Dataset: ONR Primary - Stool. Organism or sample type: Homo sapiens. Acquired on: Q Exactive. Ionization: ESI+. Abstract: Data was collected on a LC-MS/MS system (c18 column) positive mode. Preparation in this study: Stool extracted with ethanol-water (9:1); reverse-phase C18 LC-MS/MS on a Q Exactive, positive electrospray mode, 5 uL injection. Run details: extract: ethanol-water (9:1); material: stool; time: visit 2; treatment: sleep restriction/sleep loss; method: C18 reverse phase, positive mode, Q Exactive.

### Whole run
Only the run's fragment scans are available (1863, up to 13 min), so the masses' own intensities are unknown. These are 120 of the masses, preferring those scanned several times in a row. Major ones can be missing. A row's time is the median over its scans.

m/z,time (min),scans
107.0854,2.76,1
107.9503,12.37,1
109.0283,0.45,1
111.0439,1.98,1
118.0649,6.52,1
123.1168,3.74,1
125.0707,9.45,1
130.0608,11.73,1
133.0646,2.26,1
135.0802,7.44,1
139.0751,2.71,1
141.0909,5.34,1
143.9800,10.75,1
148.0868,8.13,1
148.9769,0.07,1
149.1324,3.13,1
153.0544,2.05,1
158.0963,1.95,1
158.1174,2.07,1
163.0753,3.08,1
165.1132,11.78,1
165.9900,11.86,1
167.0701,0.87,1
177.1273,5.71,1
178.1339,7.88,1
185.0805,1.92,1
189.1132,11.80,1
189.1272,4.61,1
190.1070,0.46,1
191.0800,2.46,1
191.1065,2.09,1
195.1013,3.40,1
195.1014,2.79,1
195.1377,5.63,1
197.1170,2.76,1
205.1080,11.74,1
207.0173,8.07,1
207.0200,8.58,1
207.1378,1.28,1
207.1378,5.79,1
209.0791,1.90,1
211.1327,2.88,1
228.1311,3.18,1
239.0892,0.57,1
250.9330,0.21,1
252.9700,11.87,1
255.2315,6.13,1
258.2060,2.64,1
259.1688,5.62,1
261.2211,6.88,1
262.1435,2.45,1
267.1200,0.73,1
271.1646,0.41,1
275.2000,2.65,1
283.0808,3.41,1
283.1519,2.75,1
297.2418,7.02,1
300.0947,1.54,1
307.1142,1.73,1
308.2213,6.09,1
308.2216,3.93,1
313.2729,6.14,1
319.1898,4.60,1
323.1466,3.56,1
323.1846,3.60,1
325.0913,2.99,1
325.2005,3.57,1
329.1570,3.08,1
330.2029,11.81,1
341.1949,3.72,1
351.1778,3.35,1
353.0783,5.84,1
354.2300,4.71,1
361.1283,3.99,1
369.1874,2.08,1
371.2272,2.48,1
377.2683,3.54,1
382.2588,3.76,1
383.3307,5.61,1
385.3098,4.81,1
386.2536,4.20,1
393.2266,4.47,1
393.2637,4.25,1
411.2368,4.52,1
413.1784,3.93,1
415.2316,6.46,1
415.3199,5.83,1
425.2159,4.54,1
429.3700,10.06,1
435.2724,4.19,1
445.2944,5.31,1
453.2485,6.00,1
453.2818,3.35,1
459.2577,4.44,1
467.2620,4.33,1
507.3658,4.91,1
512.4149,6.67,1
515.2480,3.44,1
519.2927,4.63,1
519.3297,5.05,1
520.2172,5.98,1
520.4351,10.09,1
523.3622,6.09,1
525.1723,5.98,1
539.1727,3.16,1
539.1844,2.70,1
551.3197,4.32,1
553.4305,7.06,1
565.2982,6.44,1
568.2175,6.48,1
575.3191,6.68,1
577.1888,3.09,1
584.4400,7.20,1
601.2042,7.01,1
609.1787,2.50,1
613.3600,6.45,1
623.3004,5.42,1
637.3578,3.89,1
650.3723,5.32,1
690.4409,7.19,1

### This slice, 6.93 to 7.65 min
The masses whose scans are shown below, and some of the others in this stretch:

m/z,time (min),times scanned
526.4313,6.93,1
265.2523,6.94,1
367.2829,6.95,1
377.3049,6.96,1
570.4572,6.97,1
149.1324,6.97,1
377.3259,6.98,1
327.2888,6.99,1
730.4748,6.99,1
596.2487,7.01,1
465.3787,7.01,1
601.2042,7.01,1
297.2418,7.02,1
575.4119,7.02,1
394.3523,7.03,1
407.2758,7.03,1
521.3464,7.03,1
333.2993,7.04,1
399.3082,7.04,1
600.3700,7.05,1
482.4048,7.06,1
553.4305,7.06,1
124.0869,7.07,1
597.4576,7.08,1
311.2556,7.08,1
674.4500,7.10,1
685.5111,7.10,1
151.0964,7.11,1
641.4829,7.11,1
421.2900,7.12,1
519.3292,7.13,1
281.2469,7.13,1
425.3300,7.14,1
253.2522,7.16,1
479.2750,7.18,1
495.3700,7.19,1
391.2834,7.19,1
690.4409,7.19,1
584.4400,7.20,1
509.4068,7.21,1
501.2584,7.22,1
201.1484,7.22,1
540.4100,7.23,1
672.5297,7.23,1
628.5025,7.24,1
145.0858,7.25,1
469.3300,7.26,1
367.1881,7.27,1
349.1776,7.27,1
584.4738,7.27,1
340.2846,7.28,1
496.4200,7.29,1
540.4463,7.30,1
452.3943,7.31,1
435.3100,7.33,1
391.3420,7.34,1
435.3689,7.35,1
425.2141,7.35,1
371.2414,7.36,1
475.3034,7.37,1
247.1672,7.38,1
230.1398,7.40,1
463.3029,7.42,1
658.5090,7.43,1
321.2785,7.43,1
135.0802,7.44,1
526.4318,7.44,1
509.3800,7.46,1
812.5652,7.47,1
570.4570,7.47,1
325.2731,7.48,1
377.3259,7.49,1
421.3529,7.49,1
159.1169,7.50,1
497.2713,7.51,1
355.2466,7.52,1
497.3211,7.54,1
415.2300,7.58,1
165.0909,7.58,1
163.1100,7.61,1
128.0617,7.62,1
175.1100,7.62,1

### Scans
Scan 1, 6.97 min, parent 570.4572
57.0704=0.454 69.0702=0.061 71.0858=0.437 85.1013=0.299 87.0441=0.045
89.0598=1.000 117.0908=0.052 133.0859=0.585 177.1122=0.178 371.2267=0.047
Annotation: Tentatively CCCCCCCCCCCCCOCCOCCOCCOCCOCCOCCOCCOCCO or a related isomer (C29H60O9, [M+NH4]+). Estimated probability 0.52. Class: Organooxygen compounds.
Peak formulas, by exact mass: 371.2267 C16H35O9+; 177.1122 C8H17O4+; 117.0908 C6H13O2+; 89.0598 C4H9O2+; 87.0441 C4H7O2+; 85.1013 C6H13+; 71.0858 C5H11+; 69.0702 C5H9+; 57.0704 C4H9+
Ranked candidates for C29H60O9 [M+NH4]+: CCCCCCCCCCCCCOCCOCCOCCOCCOCCOCCOCCOCCO, p=41%; CC(C)CCCCCCCCCCOCCOCCOCCOCCOCCOCCOCCOCCO, p=10%; none of these, p=49%

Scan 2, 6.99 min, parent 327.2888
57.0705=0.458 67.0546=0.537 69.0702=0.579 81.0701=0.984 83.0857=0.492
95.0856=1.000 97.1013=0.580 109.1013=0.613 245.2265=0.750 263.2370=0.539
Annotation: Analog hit: FA 18:2 ethyl ester | [M+H]+ | delta +18.0106 | +H2O. Ion formula C20H39O3+. Likely change: water added: a hydrated form, or a less dehydrated ion of the same compound. The formula is firmer than the structure.
Peak formulas, by exact mass: 263.2370 C18H31O+; 245.2265 C18H29+; 109.1013 C8H13+; 97.1013 C7H13+; 95.0856 C7H11+; 83.0857 C6H11+; 81.0701 C6H9+

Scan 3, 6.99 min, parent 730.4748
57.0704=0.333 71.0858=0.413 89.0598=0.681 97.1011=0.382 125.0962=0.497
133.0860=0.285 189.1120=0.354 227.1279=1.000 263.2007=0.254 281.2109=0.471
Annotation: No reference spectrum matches. Candidate ion formulas, none certain: C38H68NO12+, score 0.20. By mass alone: 97.1011 C7H13+, 89.0598 C4H9O2+, 71.0858 C5H11+, 57.0704 C4H9+.

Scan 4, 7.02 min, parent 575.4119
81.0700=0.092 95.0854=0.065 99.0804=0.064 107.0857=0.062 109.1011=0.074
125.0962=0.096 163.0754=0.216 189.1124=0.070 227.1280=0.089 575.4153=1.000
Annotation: Appears at about the same time as scan 1, and the two masses fit one molecule, C29H60O9, as [M+NH4]+ there and [M+Na]+ here. Tentatively CCCCCCCCCCCCCOCCOCCOCCOCCOCCOCCOCCOCCO or a related isomer (C29H60O9, [M+Na]+). Estimated probability 0.52. Class: Organooxygen compounds. Another ion of the same compound would help confirm this.
Peak formulas, by exact mass: 575.4153 C29H60NaO9+ precursor; 227.1280 C12H19O4+; 189.1124 C9H17O4+; 163.0754 C10H11O2+; 109.1011 C8H13+; 107.0857 C8H11+; 99.0804 C6H11O+; 95.0854 C7H11+; 81.0700 C6H9+

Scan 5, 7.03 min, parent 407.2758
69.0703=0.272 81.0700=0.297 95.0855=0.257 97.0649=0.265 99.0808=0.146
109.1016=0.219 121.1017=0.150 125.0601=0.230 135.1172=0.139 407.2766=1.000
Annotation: Formula only (level 4): C22H40O5, [M+Na]+.
Peak formulas, by exact mass: 407.2766 C22H40NaO5+ precursor; 135.1172 C10H15+; 125.0601 C7H9O2+; 109.1016 C8H13+; 99.0808 C6H11O+; 97.0649 C6H9O+; 95.0855 C7H11+; 81.0700 C6H9+; 69.0703 C5H9+

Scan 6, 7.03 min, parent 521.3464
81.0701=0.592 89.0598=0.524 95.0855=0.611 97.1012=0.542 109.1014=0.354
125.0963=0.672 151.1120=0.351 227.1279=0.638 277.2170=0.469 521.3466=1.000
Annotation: Ion formula probably C30H49O7+. Estimated probability 0.63.
Peak formulas, by exact mass: 521.3466 C30H49O7+ precursor; 277.2170 C18H29O2+; 227.1279 C12H19O4+; 151.1120 C10H15O+; 109.1014 C8H13+; 97.1012 C7H13+; 95.0855 C7H11+; 81.0701 C6H9+

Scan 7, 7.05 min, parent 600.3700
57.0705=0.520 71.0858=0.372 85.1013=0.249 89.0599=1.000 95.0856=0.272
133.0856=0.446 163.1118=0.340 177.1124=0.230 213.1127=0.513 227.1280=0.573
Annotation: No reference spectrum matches. No formula scored well. By mass alone: 163.1118 C11H15O+, 95.0856 C7H11+, 89.0599 C4H9O2+, 85.1013 C6H13+, 71.0858 C5H11+, 57.0705 C4H9+.

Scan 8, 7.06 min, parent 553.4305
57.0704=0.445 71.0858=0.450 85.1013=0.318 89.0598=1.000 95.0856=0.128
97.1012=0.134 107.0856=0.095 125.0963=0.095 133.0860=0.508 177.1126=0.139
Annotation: The ion is C29H61O9+. Estimated probability 0.99. Class: Organooxygen compounds.
Peak formulas, by exact mass: 177.1126 C8H17O4+; 107.0856 C8H11+; 97.1012 C7H13+; 95.0856 C7H11+; 89.0598 C4H9O2+; 85.1013 C6H13+; 71.0858 C5H11+; 57.0704 C4H9+

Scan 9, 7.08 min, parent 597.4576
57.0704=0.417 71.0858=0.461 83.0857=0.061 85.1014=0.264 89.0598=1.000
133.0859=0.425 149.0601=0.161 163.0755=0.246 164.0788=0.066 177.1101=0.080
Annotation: The ion is C31H65O10+. Estimated probability 0.99. Class: Organooxygen compounds.
Peak formulas, by exact mass: 163.0755 C10H11O2+; 149.0601 C9H9O2+; 89.0598 C4H9O2+; 85.1014 C6H13+; 83.0857 C6H11+; 71.0858 C5H11+; 57.0704 C4H9+

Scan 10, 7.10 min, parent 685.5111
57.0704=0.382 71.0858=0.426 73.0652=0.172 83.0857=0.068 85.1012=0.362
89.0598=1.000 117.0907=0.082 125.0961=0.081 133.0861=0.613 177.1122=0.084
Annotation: Ion C35H73O12+, likely [M+H]+ of C35H72O12; structure open. Estimated probability 0.97. Class: Organooxygen compounds.
Peak formulas, by exact mass: 177.1122 C8H17O4+; 117.0907 C6H13O2+; 89.0598 C4H9O2+; 85.1012 C6H13+; 83.0857 C6H11+; 73.0652 C4H9O+; 71.0858 C5H11+; 57.0704 C4H9+

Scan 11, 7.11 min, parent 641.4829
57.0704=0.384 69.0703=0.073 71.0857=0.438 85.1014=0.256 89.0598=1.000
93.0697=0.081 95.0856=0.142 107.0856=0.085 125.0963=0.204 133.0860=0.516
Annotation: Ion C33H69O11+, likely [M+H]+ of C33H68O11; structure open. Estimated probability 0.95. Class: Organooxygen compounds.
Peak formulas, by exact mass: 107.0856 C8H11+; 95.0856 C7H11+; 93.0697 C7H9+; 89.0598 C4H9O2+; 85.1014 C6H13+; 71.0857 C5H11+; 69.0703 C5H9+; 57.0704 C4H9+

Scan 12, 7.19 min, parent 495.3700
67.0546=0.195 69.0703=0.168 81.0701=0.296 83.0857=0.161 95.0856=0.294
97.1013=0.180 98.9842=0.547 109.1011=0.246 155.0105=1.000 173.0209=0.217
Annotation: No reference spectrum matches. No formula scored well. By mass alone: 109.1011 C8H13+, 97.1013 C7H13+, 95.0856 C7H11+, 83.0857 C6H11+, 81.0701 C6H9+, 69.0703 C5H9+, 67.0546 C5H7+.

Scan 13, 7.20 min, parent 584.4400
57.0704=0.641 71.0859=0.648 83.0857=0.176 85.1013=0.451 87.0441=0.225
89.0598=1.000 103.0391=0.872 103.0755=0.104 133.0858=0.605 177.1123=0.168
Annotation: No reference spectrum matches. No formula scored well. By mass alone: 103.0755 C5H11O2+, 103.0391 C4H7O3+, 89.0598 C4H9O2+, 87.0441 C4H7O2+, 85.1013 C6H13+, 83.0857 C6H11+, 71.0859 C5H11+, 57.0704 C4H9+.

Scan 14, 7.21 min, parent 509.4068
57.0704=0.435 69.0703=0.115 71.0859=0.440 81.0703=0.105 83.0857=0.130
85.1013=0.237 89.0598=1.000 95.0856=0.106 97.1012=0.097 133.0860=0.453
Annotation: The ion is C27H57O8+. Estimated probability 1.00. Class: Organooxygen compounds.
Peak formulas, by exact mass: 97.1012 C7H13+; 95.0856 C7H11+; 85.1013 C6H13+; 83.0857 C6H11+; 81.0703 C6H9+; 71.0859 C5H11+; 69.0703 C5H9+; 57.0704 C4H9+

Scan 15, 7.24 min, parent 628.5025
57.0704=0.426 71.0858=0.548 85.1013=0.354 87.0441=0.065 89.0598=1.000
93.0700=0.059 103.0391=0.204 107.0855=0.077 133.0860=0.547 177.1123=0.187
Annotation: Ion C32H70NO10+, likely [M+NH4]+ of C32H66O10; structure open. Estimated probability 0.94. Class: Organooxygen compounds.
Peak formulas, by exact mass: 177.1123 C8H17O4+; 107.0855 C8H11+; 103.0391 C4H7O3+; 93.0700 C7H9+; 89.0598 C4H9O2+; 87.0441 C4H7O2+; 85.1013 C6H13+; 71.0858 C5H11+; 57.0704 C4H9+
Ranked candidates for C32H66O10 [M+NH4]+: CCCCCCCCCCCCCCOCCOCCOCCOCCOCCOCCOCCOCCOCCO, p=50%; none of these, p=50%

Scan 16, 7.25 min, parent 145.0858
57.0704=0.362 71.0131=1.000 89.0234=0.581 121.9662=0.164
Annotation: Ion C7H13O3+, likely [M+H]+ of C7H12O3; structure open. Estimated probability 0.99.
Peak formulas, by exact mass: 89.0234 C3H5O3+ loss of C4H8; 71.0131 C3H3O2+ loss of C4H10O; 57.0704 C4H9+ loss of C3H4O3
Ranked candidates for C7H12O3 [M+H]+: butyl 3-oxopropanoate, CCCCOC(=O)CC=O, p=45%; none of these, p=55%

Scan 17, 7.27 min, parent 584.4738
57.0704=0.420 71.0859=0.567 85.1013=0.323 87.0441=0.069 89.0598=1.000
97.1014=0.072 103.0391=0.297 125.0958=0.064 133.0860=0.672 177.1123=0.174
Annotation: Ion C30H66NO9+, likely [M+NH4]+ of C30H62O9; structure open. Estimated probability 0.97. Class: Organooxygen compounds.
Peak formulas, by exact mass: 177.1123 C8H17O4+; 103.0391 C4H7O3+; 97.1014 C7H13+; 89.0598 C4H9O2+; 87.0441 C4H7O2+; 85.1013 C6H13+; 71.0859 C5H11+; 57.0704 C4H9+
Ranked candidates for C30H62O9 [M+NH4]+: CCCCCCCCCCCCCCOCCOCCOCCOCCOCCOCCOCCOCCO, p=50%; none of these, p=50%

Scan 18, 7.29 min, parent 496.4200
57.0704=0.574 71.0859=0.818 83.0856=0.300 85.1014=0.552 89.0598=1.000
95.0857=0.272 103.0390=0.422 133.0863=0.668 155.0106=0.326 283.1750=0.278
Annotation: Ion C26H58NO7+, likely [M+NH4]+ of C26H54O7; structure open. Estimated probability 0.93. Class: Organooxygen compounds.
Peak formulas, by exact mass: 283.1750 C12H27O7+; 103.0390 C4H7O3+; 95.0857 C7H11+; 85.1014 C6H13+; 83.0856 C6H11+; 71.0859 C5H11+; 57.0704 C4H9+
Ranked candidates for C26H54O7 [M+NH4]+: 3,6,9,12,15,18-Hexaoxadotriacontan-1-ol, CCCCCCCCCCCCCCOCCOCCOCCOCCOCCOCCO, p=48%; none of these, p=52%

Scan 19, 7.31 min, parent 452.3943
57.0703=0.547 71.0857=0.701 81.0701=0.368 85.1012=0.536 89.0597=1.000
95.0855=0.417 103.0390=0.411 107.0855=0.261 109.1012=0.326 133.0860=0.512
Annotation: Tentatively CCCCCCCCCCCCCCOCCOCCOCCOCCOCCO or a related isomer (C24H50O6, [M+NH4]+). Estimated probability 0.52. Class: Organooxygen compounds. A better scan would help confirm this.
Peak formulas, by exact mass: 109.1012 C8H13+; 107.0855 C8H11+; 103.0390 C4H7O3+; 95.0855 C7H11+; 85.1012 C6H13+; 81.0701 C6H9+; 71.0857 C5H11+; 57.0703 C4H9+

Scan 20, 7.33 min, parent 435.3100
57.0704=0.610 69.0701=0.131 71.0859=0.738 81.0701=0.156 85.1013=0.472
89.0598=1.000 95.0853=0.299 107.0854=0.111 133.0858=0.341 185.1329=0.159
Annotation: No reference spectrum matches. No formula scored well. By mass alone: 107.0854 C8H11+, 95.0853 C7H11+, 89.0598 C4H9O2+, 85.1013 C6H13+, 81.0701 C6H9+, 71.0859 C5H11+, 69.0701 C5H9+, 57.0704 C4H9+.

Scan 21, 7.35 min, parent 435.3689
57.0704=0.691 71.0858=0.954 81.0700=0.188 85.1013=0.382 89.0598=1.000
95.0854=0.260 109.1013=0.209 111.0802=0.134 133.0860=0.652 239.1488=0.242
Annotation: Appears at about the same time as scan 19, and together they fit one molecule, C24H50O6, as [M+NH4]+ there and [M+H]+ here. The ion is then C24H51O6+.
Peak formulas, by exact mass: 239.1488 C10H23O6+; 111.0802 C7H11O+; 109.1013 C8H13+; 95.0854 C7H11+; 85.1013 C6H13+; 81.0700 C6H9+; 71.0858 C5H11+; 57.0704 C4H9+
Ranked candidates for C24H50O6 [M+H]+: CCCCCCCCCCCCCCOCCOCCOCCOCCOCCO, p=53%; none of these, p=47%

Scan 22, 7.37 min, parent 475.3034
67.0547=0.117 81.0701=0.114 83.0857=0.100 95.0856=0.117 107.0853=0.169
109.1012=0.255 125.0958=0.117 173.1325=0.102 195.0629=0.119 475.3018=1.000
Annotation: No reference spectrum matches. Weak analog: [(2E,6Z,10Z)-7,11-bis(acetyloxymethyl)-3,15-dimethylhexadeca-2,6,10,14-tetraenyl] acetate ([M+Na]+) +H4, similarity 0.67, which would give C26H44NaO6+. No formula scored well. By mass alone: 173.1325 C13H17+, 109.1012 C8H13+, 107.0853 C8H11+, 95.0856 C7H11+, 83.0857 C6H11+, 81.0701 C6H9+, 67.0547 C5H7+.

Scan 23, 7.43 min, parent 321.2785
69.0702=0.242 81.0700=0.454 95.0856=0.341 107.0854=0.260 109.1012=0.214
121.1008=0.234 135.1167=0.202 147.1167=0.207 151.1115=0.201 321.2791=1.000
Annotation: The ion is C21H37O2+. Estimated probability 0.99.
Peak formulas, by exact mass: 321.2791 C21H37O2+ precursor; 151.1115 C10H15O+; 147.1167 C11H15+; 135.1167 C10H15+; 109.1012 C8H13+; 107.0854 C8H11+; 95.0856 C7H11+; 81.0700 C6H9+; 69.0702 C5H9+

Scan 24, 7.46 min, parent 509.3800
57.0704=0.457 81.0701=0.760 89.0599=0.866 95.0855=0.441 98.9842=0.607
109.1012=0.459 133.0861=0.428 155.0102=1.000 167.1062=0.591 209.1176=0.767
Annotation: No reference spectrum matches. Candidate ion formulas, none certain: C28H54NaO6+, score 0.13. By mass alone: 109.1012 C8H13+, 95.0855 C7H11+, 89.0599 C4H9O2+, 81.0701 C6H9+, 57.0704 C4H9+.

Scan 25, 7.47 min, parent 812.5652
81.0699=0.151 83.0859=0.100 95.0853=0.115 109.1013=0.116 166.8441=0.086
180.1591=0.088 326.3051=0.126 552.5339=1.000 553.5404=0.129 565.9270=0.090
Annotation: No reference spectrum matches. No formula scored well. By mass alone: 109.1013 C8H13+, 95.0853 C7H11+, 83.0859 C6H11+, 81.0699 C6H9+.

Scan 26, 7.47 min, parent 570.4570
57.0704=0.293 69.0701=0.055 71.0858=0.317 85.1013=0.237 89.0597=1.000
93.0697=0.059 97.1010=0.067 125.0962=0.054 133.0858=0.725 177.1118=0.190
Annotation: Tentatively CCCCCCCCCCCCCOCCOCCOCCOCCOCCOCCOCCOCCO or a related isomer (C29H60O9, [M+NH4]+). Estimated probability 0.54. Class: Organooxygen compounds.
Peak formulas, by exact mass: 177.1118 C8H17O4+; 97.1010 C7H13+; 93.0697 C7H9+; 89.0597 C4H9O2+; 85.1013 C6H13+; 71.0858 C5H11+; 69.0701 C5H9+; 57.0704 C4H9+

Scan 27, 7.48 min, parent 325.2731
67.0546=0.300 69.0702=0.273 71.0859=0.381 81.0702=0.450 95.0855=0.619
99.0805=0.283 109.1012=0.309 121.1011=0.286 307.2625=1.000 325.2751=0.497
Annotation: The ion is C20H37O3+. Estimated probability 1.00.
Peak formulas, by exact mass: 325.2751 C20H37O3+ precursor; 307.2625 C20H35O2+ loss of H2O; 109.1012 C8H13+; 99.0805 C6H11O+; 95.0855 C7H11+; 81.0702 C6H9+; 71.0859 C5H11+; 69.0702 C5H9+; 67.0546 C5H7+

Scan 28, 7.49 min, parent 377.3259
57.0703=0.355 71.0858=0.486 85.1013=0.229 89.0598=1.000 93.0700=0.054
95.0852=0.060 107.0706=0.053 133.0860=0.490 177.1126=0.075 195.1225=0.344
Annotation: Tentatively 2-[2-[2-(2-tridecoxyethoxy)ethoxy]ethoxy]ethanol, CCCCCCCCCCCCCOCCOCCOCCOCCO or a related isomer (C21H44O5, [M+H]+). Estimated probability 0.57. Class: Organooxygen compounds.
Peak formulas, by exact mass: 195.1225 C8H19O5+; 107.0706 C4H11O3+; 95.0852 C7H11+; 93.0700 C7H9+; 85.1013 C6H13+; 71.0858 C5H11+; 57.0703 C4H9+

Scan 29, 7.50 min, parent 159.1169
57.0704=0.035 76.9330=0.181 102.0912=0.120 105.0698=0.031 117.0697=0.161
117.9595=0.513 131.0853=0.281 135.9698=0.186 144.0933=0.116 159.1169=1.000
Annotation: The ion is C12H15+. A better scan would help confirm this.

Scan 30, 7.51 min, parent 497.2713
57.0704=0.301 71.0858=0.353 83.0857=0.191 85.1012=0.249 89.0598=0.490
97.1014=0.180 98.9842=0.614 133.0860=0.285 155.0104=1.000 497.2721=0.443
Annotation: Ion C24H42NaO9+, likely [M+Na]+ of C24H42O9; structure open. A better scan would help confirm this. Estimated probability 0.86.
Peak formulas, by exact mass: 497.2721 C24H42NaO9+ precursor; 97.1014 C7H13+; 89.0598 C4H9O2+; 85.1012 C6H13+; 83.0857 C6H11+; 71.0858 C5H11+; 57.0704 C4H9+

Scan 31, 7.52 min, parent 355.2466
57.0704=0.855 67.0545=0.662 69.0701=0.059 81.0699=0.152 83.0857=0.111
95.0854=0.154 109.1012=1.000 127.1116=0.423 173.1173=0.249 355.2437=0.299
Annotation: Ion formula probably C20H35O5+. Estimated probability 0.51.
Peak formulas, by exact mass: 355.2437 C20H35O5+ precursor; 173.1173 C9H17O3+; 127.1116 C8H15O+; 109.1012 C8H13+; 95.0854 C7H11+; 83.0857 C6H11+; 81.0699 C6H9+; 69.0701 C5H9+; 67.0545 C5H7+; 57.0704 C4H9+

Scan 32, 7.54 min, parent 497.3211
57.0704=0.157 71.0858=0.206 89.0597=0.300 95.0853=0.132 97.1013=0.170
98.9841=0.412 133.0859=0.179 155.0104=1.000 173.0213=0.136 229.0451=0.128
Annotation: Tentatively the lipid LPG O-18:1 (C24H49O8P, [M+H]+). A better scan would help confirm this. Estimated probability 0.67.
Peak formulas, by exact mass: 173.0213 C3H10O6P+; 155.0104 C3H8O5P+; 98.9841 H4O4P+; 97.1013 C7H13+; 95.0853 C7H11+; 89.0597 C4H9O2+; 71.0858 C5H11+; 57.0704 C4H9+

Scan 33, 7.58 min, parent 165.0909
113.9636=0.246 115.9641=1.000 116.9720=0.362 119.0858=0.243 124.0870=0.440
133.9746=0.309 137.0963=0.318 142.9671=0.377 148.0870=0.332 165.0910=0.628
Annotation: The ion is C10H13O2+.

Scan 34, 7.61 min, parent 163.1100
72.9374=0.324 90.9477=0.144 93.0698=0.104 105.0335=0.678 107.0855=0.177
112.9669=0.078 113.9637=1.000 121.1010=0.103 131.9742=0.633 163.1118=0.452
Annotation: Ion formula probably C11H15O+.

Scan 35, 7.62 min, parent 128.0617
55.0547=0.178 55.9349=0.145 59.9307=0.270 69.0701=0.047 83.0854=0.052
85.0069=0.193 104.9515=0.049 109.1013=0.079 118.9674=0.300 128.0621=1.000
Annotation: Likely inorganic or metal-containing ion. A better scan would help confirm this. Estimated probability 0.78.

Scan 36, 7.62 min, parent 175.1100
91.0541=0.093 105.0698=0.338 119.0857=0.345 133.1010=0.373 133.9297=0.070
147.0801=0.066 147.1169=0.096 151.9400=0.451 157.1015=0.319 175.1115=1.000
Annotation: Ion C12H15O+, likely [M+H]+ of C12H14O; structure open. Estimated probability 0.88.
Peak formulas, by exact mass: 175.1115 C12H15O+ precursor; 157.1015 C12H13+ loss of H2O; 147.1169 C11H15+ loss of CO; 147.0801 C10H11O+ loss of C2H4; 119.0857 C9H11+ loss of C3H4O; 105.0698 C8H9+ loss of C4H6O; 91.0541 C7H7+ loss of C5H8O

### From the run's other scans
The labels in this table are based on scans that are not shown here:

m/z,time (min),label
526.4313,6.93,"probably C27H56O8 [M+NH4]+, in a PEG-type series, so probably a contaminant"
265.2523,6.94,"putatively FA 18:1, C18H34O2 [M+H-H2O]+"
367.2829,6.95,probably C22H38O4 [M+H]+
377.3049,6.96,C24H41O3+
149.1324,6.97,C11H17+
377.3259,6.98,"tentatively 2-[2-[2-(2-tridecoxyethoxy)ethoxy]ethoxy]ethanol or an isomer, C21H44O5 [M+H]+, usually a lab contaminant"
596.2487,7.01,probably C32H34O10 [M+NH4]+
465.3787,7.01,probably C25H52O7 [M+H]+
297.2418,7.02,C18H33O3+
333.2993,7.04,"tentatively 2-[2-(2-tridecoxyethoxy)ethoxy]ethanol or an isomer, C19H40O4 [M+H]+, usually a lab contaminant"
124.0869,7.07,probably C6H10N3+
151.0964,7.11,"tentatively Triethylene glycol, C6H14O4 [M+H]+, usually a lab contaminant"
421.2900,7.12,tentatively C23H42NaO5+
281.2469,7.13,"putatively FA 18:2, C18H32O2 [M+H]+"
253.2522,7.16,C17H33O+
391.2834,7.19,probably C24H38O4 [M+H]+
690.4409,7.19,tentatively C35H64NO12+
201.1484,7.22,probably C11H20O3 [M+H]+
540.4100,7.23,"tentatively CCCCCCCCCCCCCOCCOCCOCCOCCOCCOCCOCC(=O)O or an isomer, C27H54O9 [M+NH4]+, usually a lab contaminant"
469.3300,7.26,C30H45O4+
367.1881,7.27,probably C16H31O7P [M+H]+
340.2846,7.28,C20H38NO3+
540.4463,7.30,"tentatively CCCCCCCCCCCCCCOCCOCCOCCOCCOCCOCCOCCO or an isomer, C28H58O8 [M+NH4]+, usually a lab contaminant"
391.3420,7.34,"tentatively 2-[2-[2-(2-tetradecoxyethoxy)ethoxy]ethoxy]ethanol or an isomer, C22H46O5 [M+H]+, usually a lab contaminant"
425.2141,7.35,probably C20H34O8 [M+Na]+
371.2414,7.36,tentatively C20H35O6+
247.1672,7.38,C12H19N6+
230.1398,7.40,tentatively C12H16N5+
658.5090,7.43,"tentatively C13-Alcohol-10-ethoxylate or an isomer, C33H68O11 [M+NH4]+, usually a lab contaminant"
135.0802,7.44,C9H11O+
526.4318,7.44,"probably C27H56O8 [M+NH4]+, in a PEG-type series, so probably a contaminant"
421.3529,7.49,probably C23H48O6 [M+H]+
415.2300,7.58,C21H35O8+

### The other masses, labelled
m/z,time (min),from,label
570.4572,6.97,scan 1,"tentatively CCCCCCCCCCCCCOCCOCCOCCOCCOCCOCCOCCOCCO or an isomer, C29H60O9 [M+NH4]+, usually a lab contaminant"
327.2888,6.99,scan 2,C20H39O3+
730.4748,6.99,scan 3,unlabelled
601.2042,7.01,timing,probably [M+Na]+ of the molecule that gives 596.2487 (C32H34O10)
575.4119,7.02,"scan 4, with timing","probably [M+Na]+ of the molecule that gives 570.4572 (tentatively CCCCCCCCCCCCCOCCOCCOCCOCCOCCOCCOCCOCCO or an isomer), usually a lab contaminant"
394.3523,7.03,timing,"probably [M+NH4]+ of the molecule that gives 377.3259 (C21H44O5), usually a lab contaminant"
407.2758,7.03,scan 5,probably C22H40O5 [M+Na]+
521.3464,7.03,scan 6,tentatively C30H49O7+
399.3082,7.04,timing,"probably [M+Na]+ of the molecule that gives 377.3259 (C21H44O5), usually a lab contaminant"
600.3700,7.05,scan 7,unlabelled
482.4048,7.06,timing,probably [M+NH4]+ of the molecule that gives 465.3787 (C25H52O7)
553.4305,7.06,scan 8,C29H61O9+
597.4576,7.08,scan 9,C31H65O10+
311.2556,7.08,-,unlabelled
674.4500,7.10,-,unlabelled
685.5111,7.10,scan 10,probably C35H72O12 [M+H]+
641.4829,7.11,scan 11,probably C33H68O11 [M+H]+
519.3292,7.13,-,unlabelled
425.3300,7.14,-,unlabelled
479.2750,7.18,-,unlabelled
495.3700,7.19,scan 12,unlabelled
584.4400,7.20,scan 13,unlabelled
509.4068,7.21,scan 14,C27H57O8+
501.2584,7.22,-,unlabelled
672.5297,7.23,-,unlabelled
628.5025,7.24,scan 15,probably C32H66O10 [M+NH4]+
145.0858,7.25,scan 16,probably C7H12O3 [M+H]+
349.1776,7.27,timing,probably [M+H-H2O]+ of the molecule that gives 367.1881 (C16H31O7P)
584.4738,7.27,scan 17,probably C30H62O9 [M+NH4]+
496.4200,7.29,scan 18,probably C26H54O7 [M+NH4]+
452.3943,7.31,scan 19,"tentatively CCCCCCCCCCCCCCOCCOCCOCCOCCOCCO or an isomer, C24H50O6 [M+NH4]+, usually a lab contaminant"
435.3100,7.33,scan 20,unlabelled
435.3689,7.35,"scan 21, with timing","probably [M+H]+ of the molecule that gives 452.3943 (tentatively CCCCCCCCCCCCCCOCCOCCOCCOCCOCCO or an isomer), usually a lab contaminant"
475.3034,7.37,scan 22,unlabelled
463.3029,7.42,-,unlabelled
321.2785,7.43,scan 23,C21H37O2+
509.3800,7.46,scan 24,unlabelled
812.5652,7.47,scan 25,unlabelled
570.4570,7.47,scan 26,"tentatively CCCCCCCCCCCCCOCCOCCOCCOCCOCCOCCOCCOCCO or an isomer, C29H60O9 [M+NH4]+, usually a lab contaminant"
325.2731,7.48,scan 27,C20H37O3+
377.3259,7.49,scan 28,"tentatively 2-[2-[2-(2-tridecoxyethoxy)ethoxy]ethoxy]ethanol or an isomer, C21H44O5 [M+H]+, usually a lab contaminant"
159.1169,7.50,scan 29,probably C12H15+
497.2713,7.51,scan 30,probably C24H42O9 [M+Na]+
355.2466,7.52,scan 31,tentatively C20H35O5+
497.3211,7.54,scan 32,"tentatively LPG O-18:1, C24H49O8P [M+H]+"
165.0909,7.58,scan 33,probably C10H13O2+
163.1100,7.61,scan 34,tentatively C11H15O+
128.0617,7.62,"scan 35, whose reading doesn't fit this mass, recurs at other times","unlabelled (perhaps background, or a peak's tail)"
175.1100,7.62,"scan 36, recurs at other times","probably C12H14O [M+H]+ (perhaps background, or a peak's tail)"

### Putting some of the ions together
- At 6.97 min, 2 masses probably come from one molecule, tentatively CCCCCCCCCCCCCOCCOCCOCCOCCOCCOCCOCCOCCO or an isomer (C29H60O9), usually a lab contaminant: 570.4572 [M+NH4]+ and 575.4119 [M+Na]+.
- At 6.98 min, 3 masses probably come from one molecule, tentatively 2-[2-[2-(2-tridecoxyethoxy)ethoxy]ethoxy]ethanol or an isomer (C21H44O5), usually a lab contaminant: 377.3259 [M+H]+, 399.3082 [M+Na]+ and 394.3523 [M+NH4]+.
- At 7.01 min, 2 masses probably come from one molecule, C32H34O10: 596.2487 [M+NH4]+ and 601.2042 [M+Na]+.
- At 7.01 min, 2 masses probably come from one molecule, C25H52O7: 465.3787 [M+H]+ and 482.4048 [M+NH4]+.
- At 7.27 min, 2 masses probably come from one molecule, C16H31O7P: 367.1881 [M+H]+ and 349.1776 [M+H-H2O]+.
- At 7.31 min, 2 masses probably come from one molecule, tentatively CCCCCCCCCCCCCCOCCOCCOCCOCCOCCO or an isomer (C24H50O6), usually a lab contaminant: 452.3943 [M+NH4]+ and 435.3689 [M+H]+.